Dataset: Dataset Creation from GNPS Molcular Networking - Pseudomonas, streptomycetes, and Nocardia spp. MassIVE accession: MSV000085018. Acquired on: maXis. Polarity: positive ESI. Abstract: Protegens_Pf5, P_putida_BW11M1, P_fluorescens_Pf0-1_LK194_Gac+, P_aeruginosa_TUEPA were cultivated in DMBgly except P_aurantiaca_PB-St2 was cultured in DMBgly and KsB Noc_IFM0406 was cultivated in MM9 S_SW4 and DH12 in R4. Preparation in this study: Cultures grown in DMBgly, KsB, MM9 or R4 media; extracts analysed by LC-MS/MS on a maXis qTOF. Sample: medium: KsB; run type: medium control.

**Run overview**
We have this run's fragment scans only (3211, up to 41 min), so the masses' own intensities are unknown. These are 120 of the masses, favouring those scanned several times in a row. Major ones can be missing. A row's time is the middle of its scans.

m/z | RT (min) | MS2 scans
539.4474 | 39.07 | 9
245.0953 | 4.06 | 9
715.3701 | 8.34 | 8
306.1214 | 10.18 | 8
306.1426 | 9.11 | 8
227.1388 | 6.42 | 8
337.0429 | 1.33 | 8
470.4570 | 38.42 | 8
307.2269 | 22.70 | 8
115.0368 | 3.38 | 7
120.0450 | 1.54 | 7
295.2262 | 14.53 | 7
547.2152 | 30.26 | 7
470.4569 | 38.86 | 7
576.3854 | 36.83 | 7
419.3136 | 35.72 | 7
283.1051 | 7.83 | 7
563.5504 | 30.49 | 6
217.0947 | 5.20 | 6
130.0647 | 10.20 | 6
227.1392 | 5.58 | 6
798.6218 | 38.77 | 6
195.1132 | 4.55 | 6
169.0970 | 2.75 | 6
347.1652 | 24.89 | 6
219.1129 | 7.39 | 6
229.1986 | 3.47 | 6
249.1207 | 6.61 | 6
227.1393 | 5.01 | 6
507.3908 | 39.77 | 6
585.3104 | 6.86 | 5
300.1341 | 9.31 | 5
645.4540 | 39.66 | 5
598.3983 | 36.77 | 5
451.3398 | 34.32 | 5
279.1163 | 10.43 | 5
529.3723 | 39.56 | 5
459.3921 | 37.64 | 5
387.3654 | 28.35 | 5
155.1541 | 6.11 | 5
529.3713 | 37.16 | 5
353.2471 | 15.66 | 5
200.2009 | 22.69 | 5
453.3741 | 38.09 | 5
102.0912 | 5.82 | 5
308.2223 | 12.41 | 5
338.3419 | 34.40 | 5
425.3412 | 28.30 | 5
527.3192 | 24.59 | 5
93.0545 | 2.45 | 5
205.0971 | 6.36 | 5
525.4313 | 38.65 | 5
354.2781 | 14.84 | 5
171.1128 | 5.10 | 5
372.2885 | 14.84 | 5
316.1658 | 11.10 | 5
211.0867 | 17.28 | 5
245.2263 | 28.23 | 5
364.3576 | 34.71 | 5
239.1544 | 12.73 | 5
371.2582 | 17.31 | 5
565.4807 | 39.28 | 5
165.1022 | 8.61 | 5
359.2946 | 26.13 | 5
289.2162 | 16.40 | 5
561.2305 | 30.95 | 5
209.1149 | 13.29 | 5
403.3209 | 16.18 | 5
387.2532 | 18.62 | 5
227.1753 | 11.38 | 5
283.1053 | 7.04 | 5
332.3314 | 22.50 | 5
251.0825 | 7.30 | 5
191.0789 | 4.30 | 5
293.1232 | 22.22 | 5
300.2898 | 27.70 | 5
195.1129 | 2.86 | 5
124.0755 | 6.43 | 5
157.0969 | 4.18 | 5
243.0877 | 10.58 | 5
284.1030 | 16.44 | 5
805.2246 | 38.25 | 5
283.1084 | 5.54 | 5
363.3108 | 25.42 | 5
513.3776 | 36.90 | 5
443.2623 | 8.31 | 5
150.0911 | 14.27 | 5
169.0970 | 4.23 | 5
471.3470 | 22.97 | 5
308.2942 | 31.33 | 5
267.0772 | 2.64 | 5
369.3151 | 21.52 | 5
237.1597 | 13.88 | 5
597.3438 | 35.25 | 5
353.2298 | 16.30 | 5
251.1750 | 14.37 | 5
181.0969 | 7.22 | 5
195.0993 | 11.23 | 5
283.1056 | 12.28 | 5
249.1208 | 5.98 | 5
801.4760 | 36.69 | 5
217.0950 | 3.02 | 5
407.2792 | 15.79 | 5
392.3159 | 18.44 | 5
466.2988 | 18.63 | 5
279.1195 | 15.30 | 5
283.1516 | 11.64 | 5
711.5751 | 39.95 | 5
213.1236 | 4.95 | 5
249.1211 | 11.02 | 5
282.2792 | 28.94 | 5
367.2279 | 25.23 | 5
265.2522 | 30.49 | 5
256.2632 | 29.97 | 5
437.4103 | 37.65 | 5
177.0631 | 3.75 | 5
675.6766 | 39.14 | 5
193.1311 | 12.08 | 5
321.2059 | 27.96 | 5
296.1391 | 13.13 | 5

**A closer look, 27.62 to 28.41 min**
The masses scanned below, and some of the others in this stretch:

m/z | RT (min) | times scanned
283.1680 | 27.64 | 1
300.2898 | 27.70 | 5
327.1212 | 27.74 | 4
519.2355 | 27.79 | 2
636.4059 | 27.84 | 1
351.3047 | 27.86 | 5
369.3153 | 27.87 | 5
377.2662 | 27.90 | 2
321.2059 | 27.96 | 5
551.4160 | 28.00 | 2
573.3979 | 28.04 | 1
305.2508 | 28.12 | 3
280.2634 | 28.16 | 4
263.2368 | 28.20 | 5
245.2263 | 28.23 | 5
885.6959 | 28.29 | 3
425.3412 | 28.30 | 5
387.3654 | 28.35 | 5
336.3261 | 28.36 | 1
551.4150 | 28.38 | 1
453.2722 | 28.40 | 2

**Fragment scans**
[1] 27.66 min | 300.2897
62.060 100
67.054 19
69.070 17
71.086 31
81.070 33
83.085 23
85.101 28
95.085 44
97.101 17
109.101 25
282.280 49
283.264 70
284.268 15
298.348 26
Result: Level 3: NAE 16:0 | C18H37NO2 | [M+H]+.
Assigned peaks:
- 62.060 C2H8NO+
- 67.054 C5H7+
- 69.070 C5H9+
- 71.086 C5H11+
- 81.070 C6H9+
- 83.085 C6H11+
- 85.101 C6H13+
- 95.085 C7H11+
- 97.101 C7H13+
- 109.101 C8H13+
- 282.280 C18H36NO+ (loss of H2O)
- 283.264 C18H35O2+ (loss of NH3)

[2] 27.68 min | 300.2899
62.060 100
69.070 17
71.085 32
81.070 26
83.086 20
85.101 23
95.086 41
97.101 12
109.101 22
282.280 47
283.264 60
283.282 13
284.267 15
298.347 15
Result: Lipid: NAE 16:0 (C18H37NO2, [M+H]+).
Assigned peaks:
- 62.060 C2H8NO+
- 69.070 C5H9+
- 71.085 C5H11+
- 81.070 C6H9+
- 83.086 C6H11+
- 85.101 C6H13+
- 95.086 C7H11+
- 97.101 C7H13+
- 109.101 C8H13+
- 282.280 C18H36NO+ (loss of H2O)
- 283.264 C18H35O2+ (loss of NH3)

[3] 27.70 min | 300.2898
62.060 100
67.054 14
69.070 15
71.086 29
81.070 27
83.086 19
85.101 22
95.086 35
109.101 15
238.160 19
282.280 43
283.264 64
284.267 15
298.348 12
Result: Lipid: NAE 16:0 (C18H37NO2, [M+H]+).
Assigned peaks:
- 62.060 C2H8NO+
- 67.054 C5H7+
- 69.070 C5H9+
- 71.086 C5H11+
- 81.070 C6H9+
- 83.086 C6H11+
- 85.101 C6H13+
- 95.086 C7H11+
- 109.101 C8H13+
- 282.280 C18H36NO+ (loss of H2O)
- 283.264 C18H35O2+ (loss of NH3)

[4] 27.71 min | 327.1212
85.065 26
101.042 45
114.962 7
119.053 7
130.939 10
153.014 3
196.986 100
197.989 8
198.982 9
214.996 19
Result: Likely formula C13H27O3PS2 ([M+H]+, ion C13H28O3PS2+).
Assigned peaks:
- 101.042 C5H9S+
- 114.962 H4O3PS+
- 214.996 C5H12O3PS2+ (loss of C8H16)

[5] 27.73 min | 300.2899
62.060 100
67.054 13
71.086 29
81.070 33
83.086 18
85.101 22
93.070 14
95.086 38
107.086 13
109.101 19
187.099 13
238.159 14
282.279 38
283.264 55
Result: Lipid: NAE 16:0 (C18H37NO2, [M+H]+).
Assigned peaks:
- 62.060 C2H8NO+
- 67.054 C5H7+
- 71.086 C5H11+
- 81.070 C6H9+
- 83.086 C6H11+
- 85.101 C6H13+
- 93.070 C7H9+
- 95.086 C7H11+
- 107.086 C8H11+
- 109.101 C8H13+
- 282.279 C18H36NO+ (loss of H2O)
- 283.264 C18H35O2+ (loss of NH3)

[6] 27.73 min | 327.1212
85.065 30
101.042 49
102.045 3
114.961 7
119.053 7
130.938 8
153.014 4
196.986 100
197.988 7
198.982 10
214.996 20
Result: Likely formula C13H27O3PS2 ([M+H]+, ion C13H28O3PS2+).
Assigned peaks:
- 101.042 C5H9S+
- 114.961 H4O3PS+
- 214.996 C5H12O3PS2+ (loss of C8H16)

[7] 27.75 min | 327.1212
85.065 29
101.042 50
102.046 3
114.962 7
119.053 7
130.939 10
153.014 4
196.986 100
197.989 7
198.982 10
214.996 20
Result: Likely formula C13H27O3PS2 ([M+H]+, ion C13H28O3PS2+).
Assigned peaks:
- 101.042 C5H9S+
- 114.962 H4O3PS+
- 214.996 C5H12O3PS2+ (loss of C8H16)

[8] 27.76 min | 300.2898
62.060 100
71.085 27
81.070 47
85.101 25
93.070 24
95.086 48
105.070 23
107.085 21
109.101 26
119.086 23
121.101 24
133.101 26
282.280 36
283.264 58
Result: Lipid: NAE 16:0 (C18H37NO2, [M+H]+).
Assigned peaks:
- 62.060 C2H8NO+
- 71.085 C5H11+
- 81.070 C6H9+
- 85.101 C6H13+
- 93.070 C7H9+
- 95.086 C7H11+
- 105.070 C8H9+
- 107.085 C8H11+
- 109.101 C8H13+
- 119.086 C9H11+
- 121.101 C9H13+
- 133.101 C10H13+
- 282.280 C18H36NO+ (loss of H2O)
- 283.264 C18H35O2+ (loss of NH3)

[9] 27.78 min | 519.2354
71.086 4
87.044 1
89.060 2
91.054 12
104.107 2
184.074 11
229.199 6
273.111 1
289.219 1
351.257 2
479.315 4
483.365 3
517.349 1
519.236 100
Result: Low-mass fragments fit 104.107 C5H14NO+, 91.054 C7H7+, 89.060 C4H9O2+, 87.044 C4H7O2+, 71.086 C5H11+.

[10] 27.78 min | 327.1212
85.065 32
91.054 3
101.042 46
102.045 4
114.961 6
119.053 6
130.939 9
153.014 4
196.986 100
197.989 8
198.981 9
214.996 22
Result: Likely formula C13H27O3PS2 ([M+H]+, ion C13H28O3PS2+).
Assigned peaks:
- 101.042 C5H9S+
- 114.961 H4O3PS+
- 214.996 C5H12O3PS2+ (loss of C8H16)

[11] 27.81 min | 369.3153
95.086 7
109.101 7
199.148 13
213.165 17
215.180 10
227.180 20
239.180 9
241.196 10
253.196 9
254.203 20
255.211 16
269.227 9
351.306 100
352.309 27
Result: Likely formula C26H44O3 ([M+H-2H2O]+, ion C26H41O+). Likely class: Steroids and steroid derivatives.
Structure candidates for C26H44O3 [M+H-2H2O]+, most likely first:
- C=C(C)CCC(C)C1CCC2C3C(O)CC4CC(O)CCC4(C)C3CC(O)C12C, p=20%
- C=CCCCC(C)C1CCC2C3C(O)CC4CC(O)CCC4(C)C3CC(O)C12C (in silico), p=11%
- something else, p=69%
Assigned peaks:
- 95.086 C7H11+
- 109.101 C8H13+
- 199.148 C15H19+ (loss of C11H22O)
- 213.165 C16H21+ (loss of C10H20O)
- 215.180 C16H23+ (loss of C10H18O)
- 227.180 C17H23+ (loss of C9H18O)
- 239.180 C18H23+ (loss of C8H18O)
- 241.196 C18H25+ (loss of C8H16O)
- 253.196 C19H25+ (loss of C7H16O)
- 254.203 C19H26+•
- 255.211 C19H27+ (loss of C7H14O)
- 269.227 C20H29+ (loss of C6H12O)
- 351.306 C26H39+ (loss of H2O)

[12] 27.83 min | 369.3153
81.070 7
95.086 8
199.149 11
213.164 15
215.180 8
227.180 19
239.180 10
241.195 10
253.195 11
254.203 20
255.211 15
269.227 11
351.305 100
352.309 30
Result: Likely formula C26H44O3 ([M+H-2H2O]+, ion C26H41O+). Likely class: Steroids and steroid derivatives.
Structure candidates for C26H44O3 [M+H-2H2O]+, most likely first:
- C=C(C)CCC(C)C1CCC2C3C(O)CC4CC(O)CCC4(C)C3CC(O)C12C, p=20%
- C=CCCCC(C)C1CCC2C3C(O)CC4CC(O)CCC4(C)C3CC(O)C12C (in silico), p=11%
- something else, p=69%
Assigned peaks:
- 81.070 C6H9+
- 95.086 C7H11+
- 199.149 C15H19+ (loss of C11H22O)
- 213.164 C16H21+ (loss of C10H20O)
- 215.180 C16H23+ (loss of C10H18O)
- 227.180 C17H23+ (loss of C9H18O)
- 239.180 C18H23+ (loss of C8H18O)
- 241.195 C18H25+ (loss of C8H16O)
- 253.195 C19H25+ (loss of C7H16O)
- 254.203 C19H26+•
- 255.211 C19H27+ (loss of C7H14O)
- 269.227 C20H29+ (loss of C6H12O)
- 351.305 C26H39+ (loss of H2O)

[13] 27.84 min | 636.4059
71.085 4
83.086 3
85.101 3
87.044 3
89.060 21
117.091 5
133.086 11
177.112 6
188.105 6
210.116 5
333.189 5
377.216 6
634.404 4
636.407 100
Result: Low-mass fragments fit 133.086 C6H13O3+, 117.091 C6H13O2+, 89.060 C4H9O2+, 87.044 C4H7O2+, 85.101 C6H13+, 83.086 C6H11+, 71.085 C5H11+.

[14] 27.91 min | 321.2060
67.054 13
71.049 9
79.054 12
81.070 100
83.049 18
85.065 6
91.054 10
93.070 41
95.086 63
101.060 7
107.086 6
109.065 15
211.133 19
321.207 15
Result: The ion is C19H29O4+.
Assigned peaks:
- 67.054 C5H7+
- 71.049 C4H7O+
- 79.054 C6H7+
- 81.070 C6H9+
- 83.049 C5H7O+
- 85.065 C5H9O+
- 91.054 C7H7+
- 93.070 C7H9+
- 95.086 C7H11+
- 101.060 C5H9O2+
- 107.086 C8H11+
- 109.065 C7H9O+
- 211.133 C12H19O3+ (loss of C7H10O)
- 321.207 C19H29O4+ (precursor)

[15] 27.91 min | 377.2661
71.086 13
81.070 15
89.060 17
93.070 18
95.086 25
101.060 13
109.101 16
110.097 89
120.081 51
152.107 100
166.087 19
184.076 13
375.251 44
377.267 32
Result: Low-mass fragments fit 166.087 C9H12NO2+, 120.081 C8H10N+, 110.097 C7H12N+, 109.101 C8H13+, 101.060 C5H9O2+, 95.086 C7H11+, 93.070 C7H9+, 89.060 C4H9O2+, 81.070 C6H9+, 71.086 C5H11+.

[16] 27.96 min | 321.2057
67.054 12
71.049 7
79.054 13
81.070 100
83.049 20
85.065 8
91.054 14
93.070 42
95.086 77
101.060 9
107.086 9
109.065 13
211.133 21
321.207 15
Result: [M+H]+ of C19H28O4, probably 3,9-dicyclohex-3-enyl-2,4,8,10-tetraoxaspiro[5.5]undecane, C1=CCC(C2OCC3(CO2)COC(C2CC=CCC2)OC3)CC1.
Structure candidates for C19H28O4 [M+H]+, most likely first:
- 3,9-dicyclohex-3-enyl-2,4,8,10-tetraoxaspiro[5.5]undecane, C1=CCC(C2OCC3(CO2)COC(C2CC=CCC2)OC3)CC1, p=74%
- something else, p=26%
Assigned peaks:
- 67.054 C5H7+
- 71.049 C4H7O+
- 79.054 C6H7+
- 81.070 C6H9+ from *C1CC=CCC1
- 83.049 C5H7O+
- 85.065 C5H9O+
- 91.054 C7H7+
- 93.070 C7H9+
- 95.086 C7H11+
- 101.060 C5H9O2+
- 107.086 C8H11+
- 109.065 C7H9O+
- 211.133 C12H19O3+ (loss of C7H10O)
- 321.207 C19H29O4+ (precursor)

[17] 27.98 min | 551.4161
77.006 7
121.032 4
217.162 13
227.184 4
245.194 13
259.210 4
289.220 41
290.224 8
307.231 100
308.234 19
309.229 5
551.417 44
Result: Likely formula C30H62O4S2 ([M+H]+, ion C30H63O4S2+).
Structure candidates for C30H62O4S2 [M+H]+, most likely first:
- CCCCCCCCCCCCS(=O)CCOCCOCCS(=O)CCCCCCCCCCCC (in silico), p=19%
- something else, p=81%
Assigned peaks:
- 77.006 C2H5OS+
- 217.162 C12H25OS+
- 245.194 C14H29OS+
- 259.210 C15H31OS+
- 289.220 C16H33O2S+
- 307.231 C16H35O3S+
- 551.417 C30H63O4S2+ (precursor)

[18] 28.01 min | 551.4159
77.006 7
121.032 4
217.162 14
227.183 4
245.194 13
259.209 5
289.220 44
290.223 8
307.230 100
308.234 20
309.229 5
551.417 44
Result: Likely formula C30H62O4S2 ([M+H]+, ion C30H63O4S2+).
Structure candidates for C30H62O4S2 [M+H]+, most likely first:
- CCCCCCCCCCCCS(=O)CCOCCOCCS(=O)CCCCCCCCCCCC (in silico), p=19%
- something else, p=81%
Assigned peaks:
- 77.006 C2H5OS+
- 121.032 C4H9O2S+
- 217.162 C12H25OS+
- 227.183 C14H27S+
- 245.194 C14H29OS+
- 259.209 C15H31OS+
- 289.220 C16H33O2S+
- 307.230 C16H35O3S+
- 551.417 C30H63O4S2+ (precursor)

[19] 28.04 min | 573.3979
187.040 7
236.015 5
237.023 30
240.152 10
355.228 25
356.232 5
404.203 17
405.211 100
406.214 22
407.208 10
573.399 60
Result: Comes out with scan 17, and the two masses fit one molecule, C30H62O4S2, as [M+H]+ there and [M+Na]+ here. So this ion is probably C30H62NaO4S2+.
Assigned peaks:
- 355.228 C18H36NaO3S+
- 405.211 C18H38NaO4S2+ (loss of C12H24)
- 573.399 C30H62NaO4S2+ (precursor)

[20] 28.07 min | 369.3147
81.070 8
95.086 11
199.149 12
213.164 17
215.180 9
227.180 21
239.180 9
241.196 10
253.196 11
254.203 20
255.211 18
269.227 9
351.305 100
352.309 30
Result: Likely formula C26H44O3 ([M+H-2H2O]+, ion C26H41O+). Likely class: Steroids and steroid derivatives.
Structure candidates for C26H44O3 [M+H-2H2O]+, most likely first:
- C=C(C)CCC(C)C1CCC2C3C(O)CC4CC(O)CCC4(C)C3CC(O)C12C, p=20%
- C=CCCCC(C)C1CCC2C3C(O)CC4CC(O)CCC4(C)C3CC(O)C12C (in silico), p=11%
- something else, p=69%
Assigned peaks:
- 81.070 C6H9+
- 95.086 C7H11+
- 199.149 C15H19+ (loss of C11H22O)
- 213.164 C16H21+ (loss of C10H20O)
- 215.180 C16H23+ (loss of C10H18O)
- 227.180 C17H23+ (loss of C9H18O)
- 239.180 C18H23+ (loss of C8H18O)
- 241.196 C18H25+ (loss of C8H16O)
- 253.196 C19H25+ (loss of C7H16O)
- 254.203 C19H26+•
- 255.211 C19H27+ (loss of C7H14O)
- 269.227 C20H29+ (loss of C6H12O)
- 351.305 C26H39+ (loss of H2O)

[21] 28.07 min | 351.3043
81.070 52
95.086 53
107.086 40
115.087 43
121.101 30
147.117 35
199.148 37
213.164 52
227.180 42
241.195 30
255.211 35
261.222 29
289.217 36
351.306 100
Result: Low-mass fragments fit 147.117 C11H15+, 121.101 C9H13+, 115.087 C5H11N2O+, 107.086 C8H11+, 95.086 C7H11+, 81.070 C6H9+.

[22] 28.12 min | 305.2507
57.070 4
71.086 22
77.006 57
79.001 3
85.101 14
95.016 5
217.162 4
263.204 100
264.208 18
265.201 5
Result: Likely formula C17H36O2S ([M+H]+, ion C17H37O2S+).
Structure candidates for C17H36O2S [M+H]+, most likely first:
- CCCCCCCCCCCCS(=O)CCOC(C)C (in silico), p=16%
- something else, p=84%
Assigned peaks:
- 71.086 C5H11+
- 77.006 C2H5OS+
- 85.101 C6H13+
- 95.016 C2H7O2S+
- 217.162 C12H25OS+ (loss of C5H12O)
- 263.204 C14H31O2S+ (loss of C3H6)

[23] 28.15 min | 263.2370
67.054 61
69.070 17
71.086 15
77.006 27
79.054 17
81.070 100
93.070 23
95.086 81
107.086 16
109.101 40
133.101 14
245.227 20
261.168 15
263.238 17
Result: The ion is C18H31O+. Likely class: Fatty Acyls.
Assigned peaks:
- 67.054 C5H7+ (loss of C13H24O)
- 69.070 C5H9+ (loss of C13H22O)
- 71.086 C5H11+ (loss of C13H20O)
- 79.054 C6H7+ (loss of C12H24O)
- 81.070 C6H9+ (loss of C12H22O)
- 93.070 C7H9+ (loss of C11H22O)
- 95.086 C7H11+ (loss of C11H20O)
- 107.086 C8H11+ (loss of C10H20O)
- 109.101 C8H13+ (loss of C10H18O)
- 133.101 C10H13+ (loss of C8H18O)
- 245.227 C18H29+ (loss of H2O)
- 263.238 C18H31O+ (precursor)

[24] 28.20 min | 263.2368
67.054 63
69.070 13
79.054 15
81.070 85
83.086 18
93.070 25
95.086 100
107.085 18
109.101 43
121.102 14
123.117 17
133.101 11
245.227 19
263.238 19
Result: The ion is C18H31O+. Likely class: Fatty Acyls.
Assigned peaks:
- 67.054 C5H7+ (loss of C13H24O)
- 69.070 C5H9+ (loss of C13H22O)
- 79.054 C6H7+ (loss of C12H24O)
- 81.070 C6H9+ (loss of C12H22O)
- 83.086 C6H11+ (loss of C12H20O)
- 93.070 C7H9+ (loss of C11H22O)
- 95.086 C7H11+ (loss of C11H20O)
- 107.085 C8H11+ (loss of C10H20O)
- 109.101 C8H13+ (loss of C10H18O)
- 121.102 C9H13+ (loss of C9H18O)
- 123.117 C9H15+ (loss of C9H16O)
- 133.101 C10H13+ (loss of C8H18O)
- 245.227 C18H29+ (loss of H2O)
- 263.238 C18H31O+ (precursor)

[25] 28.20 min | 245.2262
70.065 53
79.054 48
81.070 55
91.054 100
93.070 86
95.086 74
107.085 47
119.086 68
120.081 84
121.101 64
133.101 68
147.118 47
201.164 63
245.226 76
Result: Low-mass fragments fit 147.118 C11H15+, 133.101 C10H13+, 121.101 C9H13+, 119.086 C9H11+, 95.086 C7H11+, 93.070 C7H9+, 91.054 C7H7+, 81.070 C6H9+, 79.054 C6H7+.

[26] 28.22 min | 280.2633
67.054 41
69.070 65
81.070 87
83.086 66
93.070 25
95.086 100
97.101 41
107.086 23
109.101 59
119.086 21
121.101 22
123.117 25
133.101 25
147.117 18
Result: Tentatively the lipid FA 18:2 amide (C18H33NO, [M+H]+).
Assigned peaks:
- 67.054 C5H7+
- 69.070 C5H9+
- 81.070 C6H9+ (loss of C12H25NO)
- 83.086 C6H11+ (loss of C12H23NO)
- 93.070 C7H9+ (loss of C11H25NO)
- 95.086 C7H11+ (loss of C11H23NO)
- 97.101 C7H13+ (loss of C11H21NO)
- 107.086 C8H11+ (loss of C10H23NO)
- 109.101 C8H13+ (loss of C10H21NO)
- 119.086 C9H11+
- 121.101 C9H13+ (loss of C9H21NO)
- 123.117 C9H15+ (loss of C9H19NO)
- 133.101 C10H13+
- 147.117 C11H15+

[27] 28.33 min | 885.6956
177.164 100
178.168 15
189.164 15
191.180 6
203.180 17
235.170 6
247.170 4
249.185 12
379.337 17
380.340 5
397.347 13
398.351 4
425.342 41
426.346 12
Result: The ion is C58H93O6+.
Assigned peaks:
- 177.164 C13H21+
- 189.164 C14H21+
- 191.180 C14H23+
- 203.180 C15H23+
- 235.170 C15H23O2+
- 249.185 C16H25O2+
- 379.337 C28H43+
- 397.347 C28H45O+
- 425.342 C29H45O2+

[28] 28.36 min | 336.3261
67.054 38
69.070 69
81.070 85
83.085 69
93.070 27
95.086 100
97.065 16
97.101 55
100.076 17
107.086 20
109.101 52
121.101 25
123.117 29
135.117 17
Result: Tentatively the lipid FA 22:2 amide (C22H41NO, [M+H]+).
Assigned peaks:
- 67.054 C5H7+
- 69.070 C5H9+
- 81.070 C6H9+
- 83.085 C6H11+
- 93.070 C7H9+
- 95.086 C7H11+
- 97.065 C6H9O+
- 97.101 C7H13+
- 100.076 C5H10NO+
- 107.086 C8H11+
- 109.101 C8H13+
- 121.101 C9H13+
- 123.117 C9H15+
- 135.117 C10H15+

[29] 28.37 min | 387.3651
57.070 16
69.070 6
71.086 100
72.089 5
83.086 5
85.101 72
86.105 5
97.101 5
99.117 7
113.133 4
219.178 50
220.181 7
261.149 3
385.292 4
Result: Likely formula C24H50OS ([M+H]+, ion C24H51OS+).
Structure candidates for C24H50OS [M+H]+, most likely first:
- 1-dodecylsulfinyldodecane, CCCCCCCCCCCCS(=O)CCCCCCCCCCCC, p=30%
- 5-dodecan-5-ylsulfinyldodecane, CCCCCCCC(CCCC)S(=O)C(CCCC)CCCCCCC, p=6%
- something else, p=64%
Assigned peaks:
- 57.070 C4H9+
- 69.070 C5H9+
- 71.086 C5H11+
- 83.086 C6H11+
- 85.101 C6H13+
- 97.101 C7H13+
- 99.117 C7H15+
- 219.178 C12H27OS+ (loss of C12H24)

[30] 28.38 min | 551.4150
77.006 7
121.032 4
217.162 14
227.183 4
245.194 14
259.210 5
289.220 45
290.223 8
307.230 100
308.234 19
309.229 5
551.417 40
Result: Likely formula C30H62O4S2 ([M+H]+, ion C30H63O4S2+).
Structure candidates for C30H62O4S2 [M+H]+, most likely first:
- CCCCCCCCCCCCS(=O)CCOCCOCCS(=O)CCCCCCCCCCCC (in silico), p=19%
- something else, p=81%
Assigned peaks:
- 77.006 C2H5OS+
- 121.032 C4H9O2S+
- 217.162 C12H25OS+
- 227.183 C14H27S+
- 245.194 C14H29OS+
- 259.210 C15H31OS+
- 289.220 C16H33O2S+
- 307.230 C16H35O3S+
- 551.417 C30H63O4S2+ (precursor)

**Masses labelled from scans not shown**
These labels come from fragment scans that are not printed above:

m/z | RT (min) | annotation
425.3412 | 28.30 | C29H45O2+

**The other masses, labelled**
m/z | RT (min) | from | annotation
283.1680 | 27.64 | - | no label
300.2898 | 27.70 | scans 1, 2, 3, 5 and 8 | NAE 16:0, C18H37NO2 [M+H]+
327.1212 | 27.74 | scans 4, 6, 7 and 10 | probably C13H27O3PS2 [M+H]+
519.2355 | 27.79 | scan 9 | no label
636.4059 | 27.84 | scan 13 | no label
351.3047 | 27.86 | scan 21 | no label
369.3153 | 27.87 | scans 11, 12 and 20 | probably C26H44O3 [M+H-2H2O]+
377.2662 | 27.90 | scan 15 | no label
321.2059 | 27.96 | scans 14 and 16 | likely 3,9-dicyclohex-3-enyl-2,4,8,10-tetraoxaspiro[5.5]undecane, C19H28O4 [M+H]+
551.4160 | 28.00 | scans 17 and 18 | probably C30H62O4S2 [M+H]+
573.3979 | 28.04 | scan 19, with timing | probably [M+Na]+ of the molecule that gives 551.4160 (C30H62O4S2)
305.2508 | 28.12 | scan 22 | probably C17H36O2S [M+H]+
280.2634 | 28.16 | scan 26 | tentatively FA 18:2 amide, C18H33NO [M+H]+
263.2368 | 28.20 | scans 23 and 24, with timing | probably [M+H-NH3]+ of the molecule that gives 280.2634 (tentatively FA 18:2 amide)
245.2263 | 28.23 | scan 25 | no label
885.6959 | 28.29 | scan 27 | C58H93O6+
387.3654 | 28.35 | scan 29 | probably C24H50OS [M+H]+
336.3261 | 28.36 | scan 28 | tentatively FA 22:2 amide, C22H41NO [M+H]+, usually a lab contaminant
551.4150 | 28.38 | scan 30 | probably C30H62O4S2 [M+H]+
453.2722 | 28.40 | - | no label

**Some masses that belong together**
- At 28.00 min, 2 masses probably come from one molecule, C30H62O4S2: 551.4160 [M+H]+ and 573.3979 [M+Na]+.
- At 28.16 min, 2 masses probably come from one molecule, tentatively FA 18:2 amide (C18H33NO): 280.2634 [M+H]+ and 263.2368 [M+H-NH3]+.